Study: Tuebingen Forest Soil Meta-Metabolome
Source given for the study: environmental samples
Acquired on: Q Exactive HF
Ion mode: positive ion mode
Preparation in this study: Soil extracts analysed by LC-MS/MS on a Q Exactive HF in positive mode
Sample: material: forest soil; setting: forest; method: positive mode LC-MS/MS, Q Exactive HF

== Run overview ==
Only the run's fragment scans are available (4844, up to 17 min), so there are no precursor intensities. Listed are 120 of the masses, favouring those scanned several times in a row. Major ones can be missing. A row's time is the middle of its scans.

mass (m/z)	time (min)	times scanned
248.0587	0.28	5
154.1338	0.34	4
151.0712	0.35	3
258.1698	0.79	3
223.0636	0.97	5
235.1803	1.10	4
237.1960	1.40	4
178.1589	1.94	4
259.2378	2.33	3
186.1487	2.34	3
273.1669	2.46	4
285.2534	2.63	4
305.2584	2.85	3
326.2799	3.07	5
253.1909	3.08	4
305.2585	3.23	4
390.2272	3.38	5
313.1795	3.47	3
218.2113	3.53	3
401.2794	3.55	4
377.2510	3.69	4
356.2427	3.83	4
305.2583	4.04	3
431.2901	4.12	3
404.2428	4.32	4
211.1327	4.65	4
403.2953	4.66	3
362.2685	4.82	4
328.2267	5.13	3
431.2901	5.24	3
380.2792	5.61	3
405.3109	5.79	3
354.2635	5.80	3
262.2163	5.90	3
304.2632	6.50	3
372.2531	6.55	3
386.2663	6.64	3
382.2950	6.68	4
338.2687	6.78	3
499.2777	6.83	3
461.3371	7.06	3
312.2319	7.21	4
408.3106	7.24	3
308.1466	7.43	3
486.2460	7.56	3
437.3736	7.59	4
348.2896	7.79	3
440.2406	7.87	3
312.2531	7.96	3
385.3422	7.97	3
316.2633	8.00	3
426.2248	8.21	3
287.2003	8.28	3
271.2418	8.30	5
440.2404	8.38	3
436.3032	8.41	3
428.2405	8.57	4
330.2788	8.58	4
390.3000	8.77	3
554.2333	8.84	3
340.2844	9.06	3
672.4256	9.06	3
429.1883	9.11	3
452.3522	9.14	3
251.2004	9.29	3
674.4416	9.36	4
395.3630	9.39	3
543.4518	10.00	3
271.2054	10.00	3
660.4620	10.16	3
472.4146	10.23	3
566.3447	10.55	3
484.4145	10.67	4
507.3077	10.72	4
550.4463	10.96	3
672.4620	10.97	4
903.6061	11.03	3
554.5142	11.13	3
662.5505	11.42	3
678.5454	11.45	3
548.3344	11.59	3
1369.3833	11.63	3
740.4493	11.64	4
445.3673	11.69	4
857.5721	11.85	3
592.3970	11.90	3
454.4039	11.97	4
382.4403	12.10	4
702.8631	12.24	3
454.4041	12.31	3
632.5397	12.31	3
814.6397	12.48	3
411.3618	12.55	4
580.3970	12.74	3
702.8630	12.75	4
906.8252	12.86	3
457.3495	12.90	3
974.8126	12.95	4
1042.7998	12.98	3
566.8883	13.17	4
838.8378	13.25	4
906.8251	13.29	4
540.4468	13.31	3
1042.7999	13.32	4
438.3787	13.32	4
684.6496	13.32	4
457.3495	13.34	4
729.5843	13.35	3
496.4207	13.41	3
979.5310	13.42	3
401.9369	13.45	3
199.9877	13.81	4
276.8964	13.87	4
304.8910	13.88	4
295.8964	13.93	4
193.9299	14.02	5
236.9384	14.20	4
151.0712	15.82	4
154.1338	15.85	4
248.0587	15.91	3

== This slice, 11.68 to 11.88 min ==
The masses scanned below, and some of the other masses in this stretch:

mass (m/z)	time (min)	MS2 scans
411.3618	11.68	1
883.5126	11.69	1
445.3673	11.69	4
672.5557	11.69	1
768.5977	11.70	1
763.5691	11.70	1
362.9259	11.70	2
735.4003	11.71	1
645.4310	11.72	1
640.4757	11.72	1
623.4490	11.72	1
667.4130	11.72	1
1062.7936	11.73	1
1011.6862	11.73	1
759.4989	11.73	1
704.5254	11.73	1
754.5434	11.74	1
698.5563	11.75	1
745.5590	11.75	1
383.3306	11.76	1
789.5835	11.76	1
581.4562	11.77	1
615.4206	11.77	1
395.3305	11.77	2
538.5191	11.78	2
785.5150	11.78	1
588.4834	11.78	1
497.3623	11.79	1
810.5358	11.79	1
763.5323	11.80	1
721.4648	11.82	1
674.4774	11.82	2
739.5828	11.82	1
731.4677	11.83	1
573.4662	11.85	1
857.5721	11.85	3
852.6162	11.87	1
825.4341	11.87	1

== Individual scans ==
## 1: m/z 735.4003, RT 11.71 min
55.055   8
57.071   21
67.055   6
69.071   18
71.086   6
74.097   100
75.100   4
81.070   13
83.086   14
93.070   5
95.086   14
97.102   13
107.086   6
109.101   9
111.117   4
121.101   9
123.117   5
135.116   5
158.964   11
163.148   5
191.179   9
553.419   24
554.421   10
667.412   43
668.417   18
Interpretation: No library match. No formula scored well. By mass alone: 109.101 C8H13+, 107.086 C8H11+, 97.102 C7H13+, 95.086 C7H11+.

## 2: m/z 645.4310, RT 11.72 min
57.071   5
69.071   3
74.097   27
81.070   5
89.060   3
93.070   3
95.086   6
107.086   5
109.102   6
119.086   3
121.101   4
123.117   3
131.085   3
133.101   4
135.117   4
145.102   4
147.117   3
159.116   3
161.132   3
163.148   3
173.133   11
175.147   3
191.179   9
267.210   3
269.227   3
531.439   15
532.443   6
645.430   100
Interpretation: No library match. No formula scored well. By mass alone: 119.086 C9H11+, 109.102 C8H13+, 107.086 C8H11+, 95.086 C7H11+, 93.070 C7H9+, 89.060 C4H9O2+.

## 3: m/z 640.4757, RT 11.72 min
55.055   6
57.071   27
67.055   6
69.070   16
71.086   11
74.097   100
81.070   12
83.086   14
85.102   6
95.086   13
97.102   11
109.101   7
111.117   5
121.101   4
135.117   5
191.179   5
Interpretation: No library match. No formula scored well. By mass alone: 109.101 C8H13+, 97.102 C7H13+, 95.086 C7H11+, 85.102 C6H13+, 81.070 C6H9+.

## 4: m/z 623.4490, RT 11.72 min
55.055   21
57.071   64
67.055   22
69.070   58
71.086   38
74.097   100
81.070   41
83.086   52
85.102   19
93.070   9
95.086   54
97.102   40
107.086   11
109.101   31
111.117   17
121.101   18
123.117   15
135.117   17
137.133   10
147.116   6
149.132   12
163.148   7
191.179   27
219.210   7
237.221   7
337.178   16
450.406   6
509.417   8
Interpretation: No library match. No formula scored well. By mass alone: 149.132 C11H17+, 137.133 C10H17+, 111.117 C8H15+, 109.101 C8H13+, 107.086 C8H11+, 97.102 C7H13+, 95.086 C7H11+, 93.070 C7H9+, 83.086 C6H11+.

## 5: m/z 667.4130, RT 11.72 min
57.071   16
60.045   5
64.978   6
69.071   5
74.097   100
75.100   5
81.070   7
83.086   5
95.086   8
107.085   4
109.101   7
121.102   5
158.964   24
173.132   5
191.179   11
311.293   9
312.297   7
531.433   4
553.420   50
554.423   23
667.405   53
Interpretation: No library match. No formula scored well. By mass alone: 109.101 C8H13+, 95.086 C7H11+.

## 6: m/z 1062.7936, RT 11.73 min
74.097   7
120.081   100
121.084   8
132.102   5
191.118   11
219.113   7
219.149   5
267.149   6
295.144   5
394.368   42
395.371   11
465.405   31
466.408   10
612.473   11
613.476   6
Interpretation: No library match. No formula scored well. By mass alone: 132.102 C6H14NO2+, 120.081 C8H10N+.

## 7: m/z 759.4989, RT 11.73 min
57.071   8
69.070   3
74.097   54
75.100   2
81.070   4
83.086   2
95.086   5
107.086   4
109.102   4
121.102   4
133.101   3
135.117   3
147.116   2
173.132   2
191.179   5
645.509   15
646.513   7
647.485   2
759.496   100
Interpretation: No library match. No formula scored well. By mass alone: 109.102 C8H13+, 107.086 C8H11+, 95.086 C7H11+, 81.070 C6H9+.

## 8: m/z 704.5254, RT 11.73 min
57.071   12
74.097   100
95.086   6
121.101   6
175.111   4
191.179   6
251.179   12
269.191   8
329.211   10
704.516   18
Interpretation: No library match. No formula scored well. By mass alone: 95.086 C7H11+.

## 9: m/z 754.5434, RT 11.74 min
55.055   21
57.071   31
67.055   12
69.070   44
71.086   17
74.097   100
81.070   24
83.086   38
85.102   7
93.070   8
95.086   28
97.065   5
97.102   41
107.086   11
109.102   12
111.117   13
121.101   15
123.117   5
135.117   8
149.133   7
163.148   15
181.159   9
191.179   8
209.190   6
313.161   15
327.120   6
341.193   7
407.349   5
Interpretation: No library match. No formula scored well. By mass alone: 163.148 C12H19+, 149.133 C11H17+, 111.117 C8H15+, 109.102 C8H13+, 107.086 C8H11+, 97.102 C7H13+, 97.065 C6H9O+, 95.086 C7H11+, 93.070 C7H9+.

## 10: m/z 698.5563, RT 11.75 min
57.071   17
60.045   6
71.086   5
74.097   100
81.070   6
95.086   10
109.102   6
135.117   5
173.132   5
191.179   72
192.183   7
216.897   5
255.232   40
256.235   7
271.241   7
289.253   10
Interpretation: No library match. No formula scored well. By mass alone: 109.102 C8H13+, 95.086 C7H11+, 81.070 C6H9+.

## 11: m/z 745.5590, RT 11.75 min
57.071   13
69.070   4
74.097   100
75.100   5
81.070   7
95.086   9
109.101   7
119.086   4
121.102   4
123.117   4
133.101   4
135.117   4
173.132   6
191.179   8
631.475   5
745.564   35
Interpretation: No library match. No formula scored well. By mass alone: 109.101 C8H13+, 95.086 C7H11+, 81.070 C6H9+.

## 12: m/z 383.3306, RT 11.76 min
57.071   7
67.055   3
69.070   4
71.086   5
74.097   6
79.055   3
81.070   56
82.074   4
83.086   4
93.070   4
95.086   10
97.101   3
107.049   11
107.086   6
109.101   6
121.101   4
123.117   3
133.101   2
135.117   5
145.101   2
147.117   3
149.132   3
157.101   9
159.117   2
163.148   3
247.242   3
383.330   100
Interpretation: Tentatively 3,5-cholestadien-7-one, CC(C)CCCC(C)C1CCC2C3C(=O)C=C4C=CCCC4(C)C3CCC12C or a related isomer (C27H42O, [M+H]+). Class: Steroids and steroid derivatives.
Assigned peaks: m/z 57.071 C4H9+ | m/z 67.055 C5H7+ | m/z 69.070 C5H9+ | m/z 71.086 C5H11+ | m/z 79.055 C6H7+ | m/z 81.070 C6H9+ | m/z 83.086 C6H11+ | m/z 93.070 C7H9+ | m/z 95.086 C7H11+ | m/z 97.101 C7H13+ | m/z 107.049 C7H7O+ | m/z 107.086 C8H11+ | m/z 109.101 C8H13+ | m/z 149.132 C11H17+ | m/z 157.101 C12H13+ | m/z 163.148 C12H19+ | m/z 247.242 C18H31+ (C9H12O lost) | m/z 383.330 C27H43O+ (precursor)
Chance of each structure for C27H42O [M+H]+: 3,5-cholestadien-7-one, CC(C)CCCC(C)C1CCC2C3C(=O)C=C4C=CCCC4(C)C3CCC12C 0.41 | CC(C)CCCC(C)C1CCC2C3=CC=C4CC(=O)CCC4(C)C3CCC21C 0.20 | CC(C)CCCC(C)C1CCC2C3=CC(=O)C4CC=CCC4(C)C3CCC21C 0.06 | not listed 0.33

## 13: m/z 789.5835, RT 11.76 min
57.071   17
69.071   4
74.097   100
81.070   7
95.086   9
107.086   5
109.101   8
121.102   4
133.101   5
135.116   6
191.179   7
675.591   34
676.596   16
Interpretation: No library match. No formula scored well. By mass alone: 109.101 C8H13+, 95.086 C7H11+.

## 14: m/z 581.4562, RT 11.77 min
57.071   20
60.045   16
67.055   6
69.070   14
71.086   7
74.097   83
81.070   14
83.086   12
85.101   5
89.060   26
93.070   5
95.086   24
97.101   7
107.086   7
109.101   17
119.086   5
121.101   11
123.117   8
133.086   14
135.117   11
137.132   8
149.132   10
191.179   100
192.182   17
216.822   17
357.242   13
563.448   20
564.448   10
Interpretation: Ion formula probably C38H61O4+.
Assigned peaks: m/z 57.071 C4H9+ | m/z 67.055 C5H7+ | m/z 69.070 C5H9+ | m/z 71.086 C5H11+ | m/z 81.070 C6H9+ | m/z 83.086 C6H11+ | m/z 85.101 C6H13+ | m/z 93.070 C7H9+ | m/z 95.086 C7H11+ | m/z 97.101 C7H13+ | m/z 107.086 C8H11+ | m/z 109.101 C8H13+ | m/z 119.086 C9H11+ | m/z 137.132 C10H17+ | m/z 149.132 C11H17+ | m/z 191.179 C14H23+ | m/z 357.242 C23H33O3+ | m/z 563.448 C38H59O3+ (H2O lost)

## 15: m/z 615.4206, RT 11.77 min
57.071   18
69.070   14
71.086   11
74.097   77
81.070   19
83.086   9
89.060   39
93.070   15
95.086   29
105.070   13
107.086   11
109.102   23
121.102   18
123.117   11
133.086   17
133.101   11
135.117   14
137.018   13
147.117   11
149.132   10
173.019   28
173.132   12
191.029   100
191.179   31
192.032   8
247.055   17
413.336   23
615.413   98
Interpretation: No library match. No formula scored well. By mass alone: 149.132 C11H17+, 109.102 C8H13+, 107.086 C8H11+, 105.070 C8H9+, 95.086 C7H11+, 93.070 C7H9+, 89.060 C4H9O2+, 83.086 C6H11+, 81.070 C6H9+, 71.086 C5H11+.

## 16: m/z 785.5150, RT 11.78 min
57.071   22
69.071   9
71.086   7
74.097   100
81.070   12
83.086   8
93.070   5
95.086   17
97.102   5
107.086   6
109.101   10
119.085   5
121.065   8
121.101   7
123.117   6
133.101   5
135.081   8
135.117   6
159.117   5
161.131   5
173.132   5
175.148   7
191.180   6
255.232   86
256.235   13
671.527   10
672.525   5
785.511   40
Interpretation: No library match. No formula scored well. By mass alone: 135.081 C9H11O+, 121.065 C8H9O+, 109.101 C8H13+, 107.086 C8H11+, 97.102 C7H13+, 95.086 C7H11+.

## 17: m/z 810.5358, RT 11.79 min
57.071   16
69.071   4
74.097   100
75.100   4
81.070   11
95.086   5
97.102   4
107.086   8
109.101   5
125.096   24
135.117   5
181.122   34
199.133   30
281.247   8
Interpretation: Ion formula probably C44H76NO12+.
Assigned peaks: m/z 57.071 C4H9+ | m/z 69.071 C5H9+ | m/z 81.070 C6H9+ | m/z 95.086 C7H11+ | m/z 97.102 C7H13+ | m/z 107.086 C8H11+ | m/z 109.101 C8H13+ | m/z 125.096 C8H13O+ | m/z 181.122 C11H17O2+ | m/z 199.133 C11H19O3+ | m/z 281.247 C18H33O2+

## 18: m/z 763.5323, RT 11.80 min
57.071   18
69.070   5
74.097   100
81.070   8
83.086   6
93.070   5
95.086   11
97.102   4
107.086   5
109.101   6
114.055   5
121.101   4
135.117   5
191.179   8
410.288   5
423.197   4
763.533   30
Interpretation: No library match. No formula scored well. By mass alone: 114.055 C5H8NO2+, 109.101 C8H13+, 95.086 C7H11+.

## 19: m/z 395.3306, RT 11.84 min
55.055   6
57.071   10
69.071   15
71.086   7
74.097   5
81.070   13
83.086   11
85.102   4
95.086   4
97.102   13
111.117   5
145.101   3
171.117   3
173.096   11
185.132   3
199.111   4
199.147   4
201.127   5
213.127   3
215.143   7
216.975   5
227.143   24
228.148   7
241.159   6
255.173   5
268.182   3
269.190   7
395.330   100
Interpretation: Ion formula probably C28H43O+. Class: Steroids and steroid derivatives.
Assigned peaks: m/z 55.055 C4H7+ | m/z 57.071 C4H9+ | m/z 69.071 C5H9+ | m/z 71.086 C5H11+ | m/z 81.070 C6H9+ | m/z 83.086 C6H11+ | m/z 85.102 C6H13+ | m/z 95.086 C7H11+ | m/z 97.102 C7H13+ | m/z 111.117 C8H15+ | m/z 171.117 C13H15+ | m/z 173.096 C12H13O+ | m/z 185.132 C14H17+ | m/z 199.111 C14H15O+ (C14H28 lost) | m/z 199.147 C15H19+ (C13H24O lost) | m/z 201.127 C14H17O+ (C14H26 lost) | m/z 213.127 C15H17O+ (C13H26 lost) | m/z 215.143 C15H19O+ (C13H24 lost) | m/z 227.143 C16H19O+ (C12H24 lost) | m/z 241.159 C17H21O+ (C11H22 lost) | m/z 268.182 C19H24O+• | m/z 269.190 C19H25O+ (C9H18 lost) | m/z 395.330 C28H43O+ (precursor)

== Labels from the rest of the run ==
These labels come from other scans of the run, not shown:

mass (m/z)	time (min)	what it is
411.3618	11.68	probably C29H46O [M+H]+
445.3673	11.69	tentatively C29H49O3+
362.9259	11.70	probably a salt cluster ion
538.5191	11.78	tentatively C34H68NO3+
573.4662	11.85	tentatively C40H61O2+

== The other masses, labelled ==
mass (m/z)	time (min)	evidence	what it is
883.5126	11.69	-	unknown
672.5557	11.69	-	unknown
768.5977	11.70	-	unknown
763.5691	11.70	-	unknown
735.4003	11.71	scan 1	unknown
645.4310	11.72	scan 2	unknown
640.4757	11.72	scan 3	unknown
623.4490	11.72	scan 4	unknown
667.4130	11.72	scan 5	unknown
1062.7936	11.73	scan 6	unknown
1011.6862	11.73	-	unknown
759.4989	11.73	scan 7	unknown
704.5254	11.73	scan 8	unknown
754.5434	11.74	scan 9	unknown
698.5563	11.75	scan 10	unknown
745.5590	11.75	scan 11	unknown
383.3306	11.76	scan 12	tentatively 3,5-cholestadien-7-one or an isomer, C27H42O [M+H]+
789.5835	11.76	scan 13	unknown
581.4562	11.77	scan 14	tentatively C38H61O4+
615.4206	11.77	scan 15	unknown
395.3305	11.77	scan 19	tentatively C28H43O+
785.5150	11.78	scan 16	unknown
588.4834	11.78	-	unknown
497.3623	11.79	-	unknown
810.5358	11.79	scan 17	tentatively C44H76NO12+
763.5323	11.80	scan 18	unknown
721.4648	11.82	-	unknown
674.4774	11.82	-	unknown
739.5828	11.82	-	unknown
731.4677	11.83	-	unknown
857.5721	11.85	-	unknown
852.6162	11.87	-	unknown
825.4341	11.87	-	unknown